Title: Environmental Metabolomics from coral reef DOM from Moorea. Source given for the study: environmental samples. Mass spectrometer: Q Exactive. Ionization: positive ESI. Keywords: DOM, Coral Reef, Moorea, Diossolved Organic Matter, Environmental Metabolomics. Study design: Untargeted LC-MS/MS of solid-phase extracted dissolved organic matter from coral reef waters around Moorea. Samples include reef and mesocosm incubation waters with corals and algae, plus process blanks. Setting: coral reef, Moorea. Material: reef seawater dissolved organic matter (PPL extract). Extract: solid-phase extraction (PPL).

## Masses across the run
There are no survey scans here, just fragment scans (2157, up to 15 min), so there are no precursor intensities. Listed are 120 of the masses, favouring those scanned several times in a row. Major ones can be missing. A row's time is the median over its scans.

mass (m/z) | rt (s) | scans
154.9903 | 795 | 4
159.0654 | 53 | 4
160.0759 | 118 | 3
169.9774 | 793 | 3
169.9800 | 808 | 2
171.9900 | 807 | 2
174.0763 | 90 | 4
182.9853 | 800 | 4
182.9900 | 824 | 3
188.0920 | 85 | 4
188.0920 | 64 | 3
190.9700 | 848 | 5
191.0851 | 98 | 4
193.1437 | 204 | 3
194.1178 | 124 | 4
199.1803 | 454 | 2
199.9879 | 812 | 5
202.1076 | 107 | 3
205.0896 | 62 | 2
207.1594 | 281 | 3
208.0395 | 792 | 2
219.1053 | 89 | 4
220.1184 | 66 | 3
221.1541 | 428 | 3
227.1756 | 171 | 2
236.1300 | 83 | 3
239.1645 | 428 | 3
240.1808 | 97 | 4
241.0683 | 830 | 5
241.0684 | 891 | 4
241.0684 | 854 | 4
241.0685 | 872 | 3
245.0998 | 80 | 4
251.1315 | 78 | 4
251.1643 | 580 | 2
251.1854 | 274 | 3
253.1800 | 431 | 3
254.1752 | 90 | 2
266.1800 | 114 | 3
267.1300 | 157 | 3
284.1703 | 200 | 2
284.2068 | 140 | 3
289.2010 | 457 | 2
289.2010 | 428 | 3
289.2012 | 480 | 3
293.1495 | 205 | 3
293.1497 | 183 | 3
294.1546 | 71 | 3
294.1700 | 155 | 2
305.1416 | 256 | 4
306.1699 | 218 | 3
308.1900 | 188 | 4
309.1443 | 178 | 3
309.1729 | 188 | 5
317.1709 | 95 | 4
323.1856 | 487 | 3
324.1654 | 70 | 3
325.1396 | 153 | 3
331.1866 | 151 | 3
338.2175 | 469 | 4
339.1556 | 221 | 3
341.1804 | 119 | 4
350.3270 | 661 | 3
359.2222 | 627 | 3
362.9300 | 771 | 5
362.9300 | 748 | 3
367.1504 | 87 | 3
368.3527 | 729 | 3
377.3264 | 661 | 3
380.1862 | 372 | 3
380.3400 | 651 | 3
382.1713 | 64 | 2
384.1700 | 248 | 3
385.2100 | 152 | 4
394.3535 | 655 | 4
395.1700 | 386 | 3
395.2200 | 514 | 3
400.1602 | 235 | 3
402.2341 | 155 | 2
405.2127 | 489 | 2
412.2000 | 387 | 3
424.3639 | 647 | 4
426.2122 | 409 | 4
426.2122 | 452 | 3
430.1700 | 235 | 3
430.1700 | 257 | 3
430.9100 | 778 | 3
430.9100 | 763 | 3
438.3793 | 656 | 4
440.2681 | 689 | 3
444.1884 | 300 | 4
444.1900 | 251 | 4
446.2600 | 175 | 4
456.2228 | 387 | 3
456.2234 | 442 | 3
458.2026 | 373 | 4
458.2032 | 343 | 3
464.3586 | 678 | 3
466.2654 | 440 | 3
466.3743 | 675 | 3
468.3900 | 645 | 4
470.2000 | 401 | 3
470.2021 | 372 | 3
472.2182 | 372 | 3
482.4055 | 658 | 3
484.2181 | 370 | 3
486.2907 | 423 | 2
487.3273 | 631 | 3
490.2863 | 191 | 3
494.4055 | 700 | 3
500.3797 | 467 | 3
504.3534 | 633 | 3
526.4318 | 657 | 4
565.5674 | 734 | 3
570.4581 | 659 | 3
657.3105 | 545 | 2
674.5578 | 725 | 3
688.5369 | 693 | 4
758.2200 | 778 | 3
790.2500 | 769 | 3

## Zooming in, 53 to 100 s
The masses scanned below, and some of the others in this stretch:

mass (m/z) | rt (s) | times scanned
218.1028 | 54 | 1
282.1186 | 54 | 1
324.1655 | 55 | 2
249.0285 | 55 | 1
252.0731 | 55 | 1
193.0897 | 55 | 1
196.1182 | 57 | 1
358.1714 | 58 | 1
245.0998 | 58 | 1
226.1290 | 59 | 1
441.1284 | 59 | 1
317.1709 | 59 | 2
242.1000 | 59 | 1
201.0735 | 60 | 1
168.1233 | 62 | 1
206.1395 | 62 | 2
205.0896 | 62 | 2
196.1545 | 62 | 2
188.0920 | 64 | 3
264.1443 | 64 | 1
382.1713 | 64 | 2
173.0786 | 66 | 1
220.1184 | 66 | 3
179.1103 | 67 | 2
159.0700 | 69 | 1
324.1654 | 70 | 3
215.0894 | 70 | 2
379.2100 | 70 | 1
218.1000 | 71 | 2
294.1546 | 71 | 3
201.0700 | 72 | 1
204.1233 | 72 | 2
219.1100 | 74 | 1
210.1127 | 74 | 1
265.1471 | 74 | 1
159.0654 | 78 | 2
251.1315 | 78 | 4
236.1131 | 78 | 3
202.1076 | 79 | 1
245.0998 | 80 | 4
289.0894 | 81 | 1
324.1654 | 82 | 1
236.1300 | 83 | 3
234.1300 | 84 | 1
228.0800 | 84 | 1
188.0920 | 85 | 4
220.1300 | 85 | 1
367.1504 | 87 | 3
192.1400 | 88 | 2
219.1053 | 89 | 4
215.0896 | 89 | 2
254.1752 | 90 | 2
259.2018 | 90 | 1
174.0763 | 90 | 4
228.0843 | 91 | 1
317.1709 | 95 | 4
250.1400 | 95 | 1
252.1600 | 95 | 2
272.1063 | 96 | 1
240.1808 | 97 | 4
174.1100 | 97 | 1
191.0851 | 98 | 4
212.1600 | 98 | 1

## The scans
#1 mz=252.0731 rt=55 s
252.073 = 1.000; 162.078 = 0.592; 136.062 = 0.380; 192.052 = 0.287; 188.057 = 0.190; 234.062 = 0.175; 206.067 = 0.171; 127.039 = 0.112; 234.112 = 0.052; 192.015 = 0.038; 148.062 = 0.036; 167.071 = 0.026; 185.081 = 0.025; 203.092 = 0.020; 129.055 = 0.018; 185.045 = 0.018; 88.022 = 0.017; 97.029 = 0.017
Neutral losses: H2O to 234.062, CH2O2 to 206.067, C2H4O2 to 192.052, CH2O2 + H2O to 188.057. Assigned ions: 234.062 C9H8N5O3+, 206.067 C8H8N5O2+, 192.052 C7H6N5O2+, 188.057 C8H6N5O+, 162.078 C7H8N5+, 136.062 C5H6N5+. Likely 2-(9H-purin-6-ylamino)butanedioic acid, O=C(O)CC(Nc1ncnc2[nH]cnc12)C(=O)O (C9H9N5O4, [M+H]+). Confidence 0.72. Likely class: Carboxylic acids and derivatives.
Chance of each structure for C9H9N5O4 [M+H]+:
  2-(9H-purin-6-ylamino)butanedioic acid, O=C(O)CC(Nc1ncnc2[nH]cnc12)C(=O)O: 72%
  none of these: 28%

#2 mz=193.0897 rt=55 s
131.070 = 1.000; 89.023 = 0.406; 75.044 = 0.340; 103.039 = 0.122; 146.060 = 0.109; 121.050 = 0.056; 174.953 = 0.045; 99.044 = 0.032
Fragments: 131.070 C6H11O3+, 89.023 C3H5O3+, 75.044 C3H7O2+. C8H17O3S+; most likely C8H17O3S as [M]+. No structure assigned. Confidence 0.74.
Chance of each structure for C8H17O3S [M]+:
  COC(=O)C(O)CCC[S+](C)C (in silico): 12%
  COC(=O)C(CC[S+](C)C)OC (in silico): 3%
  none of these: 85%

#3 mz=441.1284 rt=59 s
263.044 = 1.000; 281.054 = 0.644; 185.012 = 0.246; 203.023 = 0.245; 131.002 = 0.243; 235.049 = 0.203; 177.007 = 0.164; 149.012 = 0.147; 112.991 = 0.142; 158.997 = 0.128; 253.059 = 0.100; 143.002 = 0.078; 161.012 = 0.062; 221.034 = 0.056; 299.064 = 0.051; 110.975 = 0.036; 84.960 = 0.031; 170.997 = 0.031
Likely metal adduct ion. Confidence 0.80.

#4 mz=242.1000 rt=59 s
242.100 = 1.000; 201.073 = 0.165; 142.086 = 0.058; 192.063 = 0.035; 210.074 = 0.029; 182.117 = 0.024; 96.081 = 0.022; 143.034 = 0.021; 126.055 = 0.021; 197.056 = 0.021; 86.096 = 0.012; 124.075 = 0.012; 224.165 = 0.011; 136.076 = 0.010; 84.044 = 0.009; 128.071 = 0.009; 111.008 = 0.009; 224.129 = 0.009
Neutral losses: CH4O to 210.074. Ion formula probably C9H17NNaO5+. This scan alone may not settle the call. Confidence 0.71.

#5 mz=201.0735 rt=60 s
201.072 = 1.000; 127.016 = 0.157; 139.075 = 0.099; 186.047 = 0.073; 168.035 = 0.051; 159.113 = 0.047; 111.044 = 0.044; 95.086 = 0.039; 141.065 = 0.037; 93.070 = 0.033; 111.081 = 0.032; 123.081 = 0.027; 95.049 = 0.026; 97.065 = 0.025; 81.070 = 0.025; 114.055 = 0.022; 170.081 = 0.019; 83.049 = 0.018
No annotation.

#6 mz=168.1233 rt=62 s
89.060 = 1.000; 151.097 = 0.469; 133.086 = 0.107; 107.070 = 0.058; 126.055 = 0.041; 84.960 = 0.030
Neutral losses: NH3 to 151.097, H2O + NH3 to 133.086. Fragment formulas: 151.097 C6H15O4+, 133.086 C6H13O3+, 107.070 C4H11O3+, 89.060 C4H9O2+. Likely Triethylene glycol, OCCOCCOCCO (C6H14O4, [M+NH4]+). Confidence 0.81. Likely class: Organooxygen compounds.
Chance of each structure for C6H14O4 [M+NH4]+:
  Triethylene glycol, OCCOCCOCCO: 81%
  none of these: 19%

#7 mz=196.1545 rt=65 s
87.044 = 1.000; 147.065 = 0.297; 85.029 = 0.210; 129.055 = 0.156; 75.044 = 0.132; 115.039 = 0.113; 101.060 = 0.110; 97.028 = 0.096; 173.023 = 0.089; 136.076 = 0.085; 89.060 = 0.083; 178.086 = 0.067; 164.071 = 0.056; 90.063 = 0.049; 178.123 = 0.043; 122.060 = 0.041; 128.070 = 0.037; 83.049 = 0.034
Fragment formulas: 101.060 C5H9O2+, 87.044 C4H7O2+, 85.029 C4H5O2+, 75.044 C3H7O2+. C8H22NO4+; most likely C8H18O4 as [M+NH4]+. No structure assigned. Confidence 0.84.

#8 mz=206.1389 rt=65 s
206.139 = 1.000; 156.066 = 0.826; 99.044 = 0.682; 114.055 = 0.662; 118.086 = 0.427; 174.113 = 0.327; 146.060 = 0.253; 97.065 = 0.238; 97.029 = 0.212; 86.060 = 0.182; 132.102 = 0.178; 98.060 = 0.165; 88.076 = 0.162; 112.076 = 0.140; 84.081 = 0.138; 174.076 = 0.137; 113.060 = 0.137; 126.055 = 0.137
Neutral losses: CH4O to 174.113. Peaks explained: 118.086 C5H12NO2+, 99.044 C5H7O2+. The ion is C9H20NO4+. Confidence 0.94.

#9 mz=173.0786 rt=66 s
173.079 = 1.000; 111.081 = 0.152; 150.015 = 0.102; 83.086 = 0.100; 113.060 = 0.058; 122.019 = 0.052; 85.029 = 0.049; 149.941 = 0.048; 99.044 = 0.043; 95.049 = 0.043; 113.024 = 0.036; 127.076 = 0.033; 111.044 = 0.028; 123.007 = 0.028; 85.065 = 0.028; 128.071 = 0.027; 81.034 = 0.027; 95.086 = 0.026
Appears at about the same time as scan 6, and together they fit one molecule, C6H14O4, as [M+NH4]+ there and [M+Na]+ here. So this ion is probably C6H14NaO4+.

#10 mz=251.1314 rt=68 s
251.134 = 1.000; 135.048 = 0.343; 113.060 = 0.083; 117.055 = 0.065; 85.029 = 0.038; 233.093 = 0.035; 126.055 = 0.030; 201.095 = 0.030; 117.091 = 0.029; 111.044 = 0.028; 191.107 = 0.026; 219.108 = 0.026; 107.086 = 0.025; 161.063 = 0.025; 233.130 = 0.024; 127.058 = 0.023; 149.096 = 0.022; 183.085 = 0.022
Ranked ion formulas (unconfirmed): C11H23O4S+ 0.81. If right, neutral C11H22O4S, [M+H]+. Under C11H23O4S+: assigned product ions: 201.095 C10H17O2S+, 135.048 C5H11O2S+, 117.091 C6H13O2+, 117.055 C5H9O3+, 113.060 C6H9O2+, 85.029 C4H5O2+.

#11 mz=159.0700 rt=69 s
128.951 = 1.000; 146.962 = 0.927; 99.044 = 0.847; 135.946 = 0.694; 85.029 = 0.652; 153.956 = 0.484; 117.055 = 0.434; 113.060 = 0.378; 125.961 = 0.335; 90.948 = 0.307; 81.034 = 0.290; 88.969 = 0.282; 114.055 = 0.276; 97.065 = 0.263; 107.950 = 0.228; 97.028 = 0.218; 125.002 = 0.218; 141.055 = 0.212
Likely inorganic or metal-containing ion. This scan alone may not settle the call. Confidence 0.78.

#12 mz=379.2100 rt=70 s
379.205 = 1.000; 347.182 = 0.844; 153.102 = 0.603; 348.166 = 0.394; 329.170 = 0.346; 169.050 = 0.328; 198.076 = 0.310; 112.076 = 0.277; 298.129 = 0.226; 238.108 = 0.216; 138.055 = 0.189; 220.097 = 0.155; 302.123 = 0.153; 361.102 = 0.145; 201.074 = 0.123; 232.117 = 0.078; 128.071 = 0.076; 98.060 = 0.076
Small ions: 153.102 C8H13N2O+, 138.055 C7H8NO2+, 128.071 C6H10NO2+, 112.076 C6H10NO+, 98.060 C5H8NO+.

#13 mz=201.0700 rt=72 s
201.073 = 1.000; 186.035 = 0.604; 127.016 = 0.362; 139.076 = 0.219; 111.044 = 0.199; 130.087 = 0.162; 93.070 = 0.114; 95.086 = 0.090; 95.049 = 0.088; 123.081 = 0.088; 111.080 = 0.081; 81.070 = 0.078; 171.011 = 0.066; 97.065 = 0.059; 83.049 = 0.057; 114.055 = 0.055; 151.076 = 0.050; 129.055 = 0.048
Small ions: 139.076 C8H11O2+, 111.044 C6H7O2+, 95.086 C7H11+, 95.049 C6H7O+, 93.070 C7H9+.

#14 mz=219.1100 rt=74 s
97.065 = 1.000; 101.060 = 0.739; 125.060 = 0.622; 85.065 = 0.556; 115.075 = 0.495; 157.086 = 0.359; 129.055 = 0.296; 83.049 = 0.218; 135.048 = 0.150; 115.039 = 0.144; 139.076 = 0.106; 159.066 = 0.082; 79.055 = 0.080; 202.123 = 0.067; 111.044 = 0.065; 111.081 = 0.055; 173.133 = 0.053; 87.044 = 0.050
Small ions: 125.060 C7H9O2+, 115.075 C6H11O2+, 101.060 C5H9O2+, 97.065 C6H9O+, 85.065 C5H9O+.

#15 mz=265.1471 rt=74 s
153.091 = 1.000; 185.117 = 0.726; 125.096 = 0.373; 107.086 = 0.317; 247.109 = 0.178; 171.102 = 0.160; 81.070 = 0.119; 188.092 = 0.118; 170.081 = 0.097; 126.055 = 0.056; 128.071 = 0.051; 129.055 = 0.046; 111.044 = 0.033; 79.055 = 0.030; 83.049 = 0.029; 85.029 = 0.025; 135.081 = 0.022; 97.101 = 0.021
Ranked ion formulas (unconfirmed): C12H25O4S+ 0.83. If right, neutral C12H24O4S, [M+H]+. Under C12H25O4S+: peaks explained: 185.117 C10H17O3+, 153.091 C9H13O2+, 125.096 C8H13O+, 107.086 C8H11+.

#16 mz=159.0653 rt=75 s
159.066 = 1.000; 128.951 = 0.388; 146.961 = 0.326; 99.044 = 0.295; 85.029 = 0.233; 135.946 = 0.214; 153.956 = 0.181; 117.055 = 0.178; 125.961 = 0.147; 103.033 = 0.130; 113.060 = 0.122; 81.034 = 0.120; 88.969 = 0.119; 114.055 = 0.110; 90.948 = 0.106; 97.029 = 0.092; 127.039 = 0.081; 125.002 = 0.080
Neutral losses: CH4O to 127.039, C2H2O to 117.055, CH2O2 to 113.060, C2H4O2 to 99.044. Fragments: 117.055 C5H9O3+, 113.060 C6H9O2+, 99.044 C5H7O2+, 85.029 C4H5O2+. The ion is C7H11O4+. Possibly formed in the source.

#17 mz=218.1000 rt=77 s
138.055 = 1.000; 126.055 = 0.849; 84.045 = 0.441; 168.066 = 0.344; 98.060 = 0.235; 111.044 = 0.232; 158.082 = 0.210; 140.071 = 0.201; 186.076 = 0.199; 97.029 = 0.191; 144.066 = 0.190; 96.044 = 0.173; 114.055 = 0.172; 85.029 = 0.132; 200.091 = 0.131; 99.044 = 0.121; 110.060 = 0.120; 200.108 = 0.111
Assigned ions: 168.066 C8H10NO3+, 138.055 C7H8NO2+, 126.055 C6H8NO2+, 84.045 C4H6NO+. C9H16NO5+; most likely C9H15NO5 as [M+H]+. No structure assigned. Confidence 0.76.

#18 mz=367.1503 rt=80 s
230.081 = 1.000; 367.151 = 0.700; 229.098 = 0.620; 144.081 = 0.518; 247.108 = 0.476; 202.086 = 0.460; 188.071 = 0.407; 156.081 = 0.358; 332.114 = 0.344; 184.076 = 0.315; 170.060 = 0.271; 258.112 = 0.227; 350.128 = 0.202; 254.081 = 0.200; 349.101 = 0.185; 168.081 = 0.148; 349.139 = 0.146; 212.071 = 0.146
Neutral losses: H2O to 349.139, H2O + NH3 to 332.114. Ranked ion formulas (unconfirmed): C17H23N2O7+ 0.92. If right, neutral C17H22N2O7, [M+H]+. Under C17H23N2O7+: peaks explained: 247.108 C13H15N2O3+, 230.081 C13H12NO3+, 229.098 C13H13N2O2+, 144.081 C10H10N+.

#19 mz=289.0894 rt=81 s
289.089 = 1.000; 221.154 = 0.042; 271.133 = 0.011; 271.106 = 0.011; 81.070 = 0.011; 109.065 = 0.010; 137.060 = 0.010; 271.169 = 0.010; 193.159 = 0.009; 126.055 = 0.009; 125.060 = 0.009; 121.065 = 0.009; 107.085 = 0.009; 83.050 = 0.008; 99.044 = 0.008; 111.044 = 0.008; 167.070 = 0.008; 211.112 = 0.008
Ion formula probably C10H18NaO8+. This ion alone may not settle the call.

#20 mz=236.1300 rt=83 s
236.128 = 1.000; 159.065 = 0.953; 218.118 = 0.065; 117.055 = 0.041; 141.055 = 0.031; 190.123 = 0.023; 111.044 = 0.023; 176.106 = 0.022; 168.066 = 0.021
Assigned product ions: 218.118 C13H16NO2+, 117.055 C5H9O3+. Ion formula probably C13H18NO3+.

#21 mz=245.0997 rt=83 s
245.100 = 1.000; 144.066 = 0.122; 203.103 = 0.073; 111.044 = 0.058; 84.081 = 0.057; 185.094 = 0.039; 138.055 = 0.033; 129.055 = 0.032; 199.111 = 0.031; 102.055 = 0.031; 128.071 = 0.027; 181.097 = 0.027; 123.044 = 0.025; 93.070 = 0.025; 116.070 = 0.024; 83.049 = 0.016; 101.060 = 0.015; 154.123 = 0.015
Small ions: 138.055 C7H8NO2+, 128.071 C6H10NO2+, 102.055 C4H8NO2+, 93.070 C7H9+, 84.081 C5H10N+. Often a marker: 84.081 (lysine or pipecolate immonium); isomers are possible.

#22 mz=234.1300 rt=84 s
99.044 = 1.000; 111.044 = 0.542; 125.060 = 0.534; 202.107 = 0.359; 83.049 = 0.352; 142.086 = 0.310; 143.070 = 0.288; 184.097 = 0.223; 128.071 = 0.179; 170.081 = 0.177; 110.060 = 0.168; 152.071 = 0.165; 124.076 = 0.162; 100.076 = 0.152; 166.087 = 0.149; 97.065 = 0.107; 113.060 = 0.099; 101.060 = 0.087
Unassigned.

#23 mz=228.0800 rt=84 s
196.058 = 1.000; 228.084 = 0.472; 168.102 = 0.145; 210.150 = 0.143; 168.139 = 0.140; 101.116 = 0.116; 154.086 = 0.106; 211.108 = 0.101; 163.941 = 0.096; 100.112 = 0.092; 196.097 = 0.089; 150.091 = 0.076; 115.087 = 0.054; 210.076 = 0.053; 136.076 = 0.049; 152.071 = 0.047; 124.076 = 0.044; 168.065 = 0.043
Small ions: 168.102 C9H14NO2+, 154.086 C8H12NO2+, 150.091 C9H12NO+, 115.087 C5H11N2O+, 100.112 C6H14N+.

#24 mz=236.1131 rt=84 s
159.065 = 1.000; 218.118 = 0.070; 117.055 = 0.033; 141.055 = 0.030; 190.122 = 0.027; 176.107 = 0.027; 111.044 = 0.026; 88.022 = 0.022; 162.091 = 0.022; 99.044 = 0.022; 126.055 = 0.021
Likely triacetin, CC(=O)OCC(COC(C)=O)OC(C)=O (C9H14O6, [M+NH4]+). Confidence 0.80.
Chance of each structure for C9H14O6 [M+NH4]+:
  triacetin, CC(=O)OCC(COC(C)=O)OC(C)=O: 80%
  1,1-diacetyloxypropan-2-yl acetate, CC(=O)OC(C)C(OC(C)=O)OC(C)=O: 4%
  none of these: 16%

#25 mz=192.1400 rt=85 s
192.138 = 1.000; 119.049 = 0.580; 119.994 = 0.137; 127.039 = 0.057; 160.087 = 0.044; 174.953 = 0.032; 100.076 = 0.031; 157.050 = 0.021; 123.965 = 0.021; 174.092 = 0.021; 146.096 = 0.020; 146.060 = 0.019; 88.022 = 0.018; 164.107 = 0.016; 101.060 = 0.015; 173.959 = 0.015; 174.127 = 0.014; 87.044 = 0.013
Ion formula probably C12H18NO+. Confidence 0.86.

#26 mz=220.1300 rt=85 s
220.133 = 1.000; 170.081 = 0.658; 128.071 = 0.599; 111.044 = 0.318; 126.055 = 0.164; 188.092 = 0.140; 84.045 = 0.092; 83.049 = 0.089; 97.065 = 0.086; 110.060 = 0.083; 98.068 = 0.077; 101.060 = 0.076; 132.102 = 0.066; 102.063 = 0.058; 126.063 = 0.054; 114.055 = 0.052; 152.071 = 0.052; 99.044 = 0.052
Ranked ion formulas (unconfirmed): C8H18N3O4+ 0.51. If right, neutral C8H17N3O4, [M+H]+. Under C8H18N3O4+: peaks explained: 128.071 C6H10NO2+, 126.055 C6H8NO2+, 111.044 C6H7O2+.

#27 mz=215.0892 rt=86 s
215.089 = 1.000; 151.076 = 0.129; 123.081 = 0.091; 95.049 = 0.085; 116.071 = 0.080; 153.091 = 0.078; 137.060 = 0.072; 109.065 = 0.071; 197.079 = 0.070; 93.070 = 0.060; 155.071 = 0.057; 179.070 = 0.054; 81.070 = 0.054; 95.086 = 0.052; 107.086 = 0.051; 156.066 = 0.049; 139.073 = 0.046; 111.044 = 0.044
Neutral losses: H2O to 197.079. Small ions: 156.066 C7H10NO3+.

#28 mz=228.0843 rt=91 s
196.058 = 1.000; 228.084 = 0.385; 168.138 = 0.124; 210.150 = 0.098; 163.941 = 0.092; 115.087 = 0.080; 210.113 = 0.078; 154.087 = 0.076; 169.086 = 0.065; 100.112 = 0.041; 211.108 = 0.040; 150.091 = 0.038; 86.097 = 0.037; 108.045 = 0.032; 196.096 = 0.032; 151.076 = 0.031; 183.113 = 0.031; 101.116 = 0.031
Neutral losses: CH4O to 196.058. Peaks explained: 196.058 C7H11NNaO4+, 154.087 C8H12NO2+. C8H15NNaO5+; most likely C8H15NO5 as [M+Na]+. No structure assigned. Confidence 0.79.

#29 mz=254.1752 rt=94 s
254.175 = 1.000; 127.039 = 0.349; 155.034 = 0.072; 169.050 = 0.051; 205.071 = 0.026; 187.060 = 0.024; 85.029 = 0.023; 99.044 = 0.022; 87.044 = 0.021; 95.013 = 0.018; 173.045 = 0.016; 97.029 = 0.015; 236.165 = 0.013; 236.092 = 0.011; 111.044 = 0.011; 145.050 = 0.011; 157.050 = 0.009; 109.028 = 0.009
Assigned product ions: 127.039 C6H7O3+, 99.044 C5H7O2+, 87.044 C4H7O2+, 85.029 C4H5O2+. Ion formula probably C14H24NO3+. Confidence 0.65.

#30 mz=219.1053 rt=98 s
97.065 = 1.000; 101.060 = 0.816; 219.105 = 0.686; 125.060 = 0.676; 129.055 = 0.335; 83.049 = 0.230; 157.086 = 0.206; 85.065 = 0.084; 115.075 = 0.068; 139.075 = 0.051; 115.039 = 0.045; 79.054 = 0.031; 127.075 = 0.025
Assigned product ions: 157.086 C8H13O3+, 129.055 C6H9O3+, 125.060 C7H9O2+, 101.060 C5H9O2+, 97.065 C6H9O+, 83.049 C5H7O+. Ion formula probably C10H19O3S+. Confidence 0.88.

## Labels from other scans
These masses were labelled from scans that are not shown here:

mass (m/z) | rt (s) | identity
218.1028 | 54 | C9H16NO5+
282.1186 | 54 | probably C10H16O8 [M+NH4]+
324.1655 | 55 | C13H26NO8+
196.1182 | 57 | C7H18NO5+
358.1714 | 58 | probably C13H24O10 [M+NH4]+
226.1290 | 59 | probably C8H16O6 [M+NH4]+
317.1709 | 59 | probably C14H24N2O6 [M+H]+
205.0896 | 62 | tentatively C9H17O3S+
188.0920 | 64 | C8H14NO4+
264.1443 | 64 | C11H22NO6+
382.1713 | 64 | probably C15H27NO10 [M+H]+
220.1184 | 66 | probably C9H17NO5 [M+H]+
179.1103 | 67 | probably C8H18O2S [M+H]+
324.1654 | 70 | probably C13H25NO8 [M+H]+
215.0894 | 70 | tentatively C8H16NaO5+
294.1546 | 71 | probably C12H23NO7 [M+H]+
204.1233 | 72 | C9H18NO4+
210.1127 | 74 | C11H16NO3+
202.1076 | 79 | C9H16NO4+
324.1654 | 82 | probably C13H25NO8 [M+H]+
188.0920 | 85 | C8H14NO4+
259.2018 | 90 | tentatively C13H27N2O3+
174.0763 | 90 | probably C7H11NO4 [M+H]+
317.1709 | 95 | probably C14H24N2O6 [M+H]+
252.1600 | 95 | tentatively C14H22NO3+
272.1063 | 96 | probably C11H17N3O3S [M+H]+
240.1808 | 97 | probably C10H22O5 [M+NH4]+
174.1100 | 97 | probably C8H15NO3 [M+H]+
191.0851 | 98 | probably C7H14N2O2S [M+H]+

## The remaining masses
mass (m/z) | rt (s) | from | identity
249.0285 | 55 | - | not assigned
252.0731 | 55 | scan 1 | likely 2-(9H-purin-6-ylamino)butanedioic acid, C9H9N5O4 [M+H]+
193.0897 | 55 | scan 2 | probably C8H17O3S [M]+
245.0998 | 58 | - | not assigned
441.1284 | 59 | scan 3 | probably a metal adduct ion
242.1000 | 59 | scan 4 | tentatively C9H17NNaO5+
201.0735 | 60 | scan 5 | not assigned
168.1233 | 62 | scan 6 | likely Triethylene glycol, C6H14O4 [M+NH4]+, usually a lab contaminant
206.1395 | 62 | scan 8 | C9H20NO4+
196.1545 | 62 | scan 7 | probably C8H18O4 [M+NH4]+
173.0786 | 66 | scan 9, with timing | probably [M+Na]+ of the molecule that gives 168.1233 (likely Triethylene glycol), usually a lab contaminant
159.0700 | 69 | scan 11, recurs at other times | probably an inorganic or metal-containing ion (perhaps background, or a peak's tail)
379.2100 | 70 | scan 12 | not assigned
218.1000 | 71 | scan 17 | probably C9H15NO5 [M+H]+
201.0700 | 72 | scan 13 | not assigned
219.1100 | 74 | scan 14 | not assigned
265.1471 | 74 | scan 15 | not assigned
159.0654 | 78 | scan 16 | probably C7H11O4+
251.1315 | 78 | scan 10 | not assigned
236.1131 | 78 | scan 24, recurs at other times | likely triacetin, C9H14O6 [M+NH4]+ (perhaps background, or a peak's tail)
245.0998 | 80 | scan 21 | not assigned
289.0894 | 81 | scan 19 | tentatively C10H18NaO8+
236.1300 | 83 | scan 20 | tentatively C13H18NO3+
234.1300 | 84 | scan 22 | not assigned
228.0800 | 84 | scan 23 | not assigned
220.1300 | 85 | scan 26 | not assigned
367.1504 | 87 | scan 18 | not assigned
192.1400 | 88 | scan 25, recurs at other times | tentatively C12H18NO+ (perhaps background, or a peak's tail)
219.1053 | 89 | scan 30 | tentatively C10H19O3S+
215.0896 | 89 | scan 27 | not assigned
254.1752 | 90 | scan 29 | tentatively C14H24NO3+
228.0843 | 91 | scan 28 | probably C8H15NO5 [M+Na]+
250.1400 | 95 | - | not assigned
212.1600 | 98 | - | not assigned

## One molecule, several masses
- At 62 s, 2 masses probably come from one molecule, likely Triethylene glycol (C6H14O4), usually a lab contaminant: 168.1233 [M+NH4]+ and 173.0786 [M+Na]+.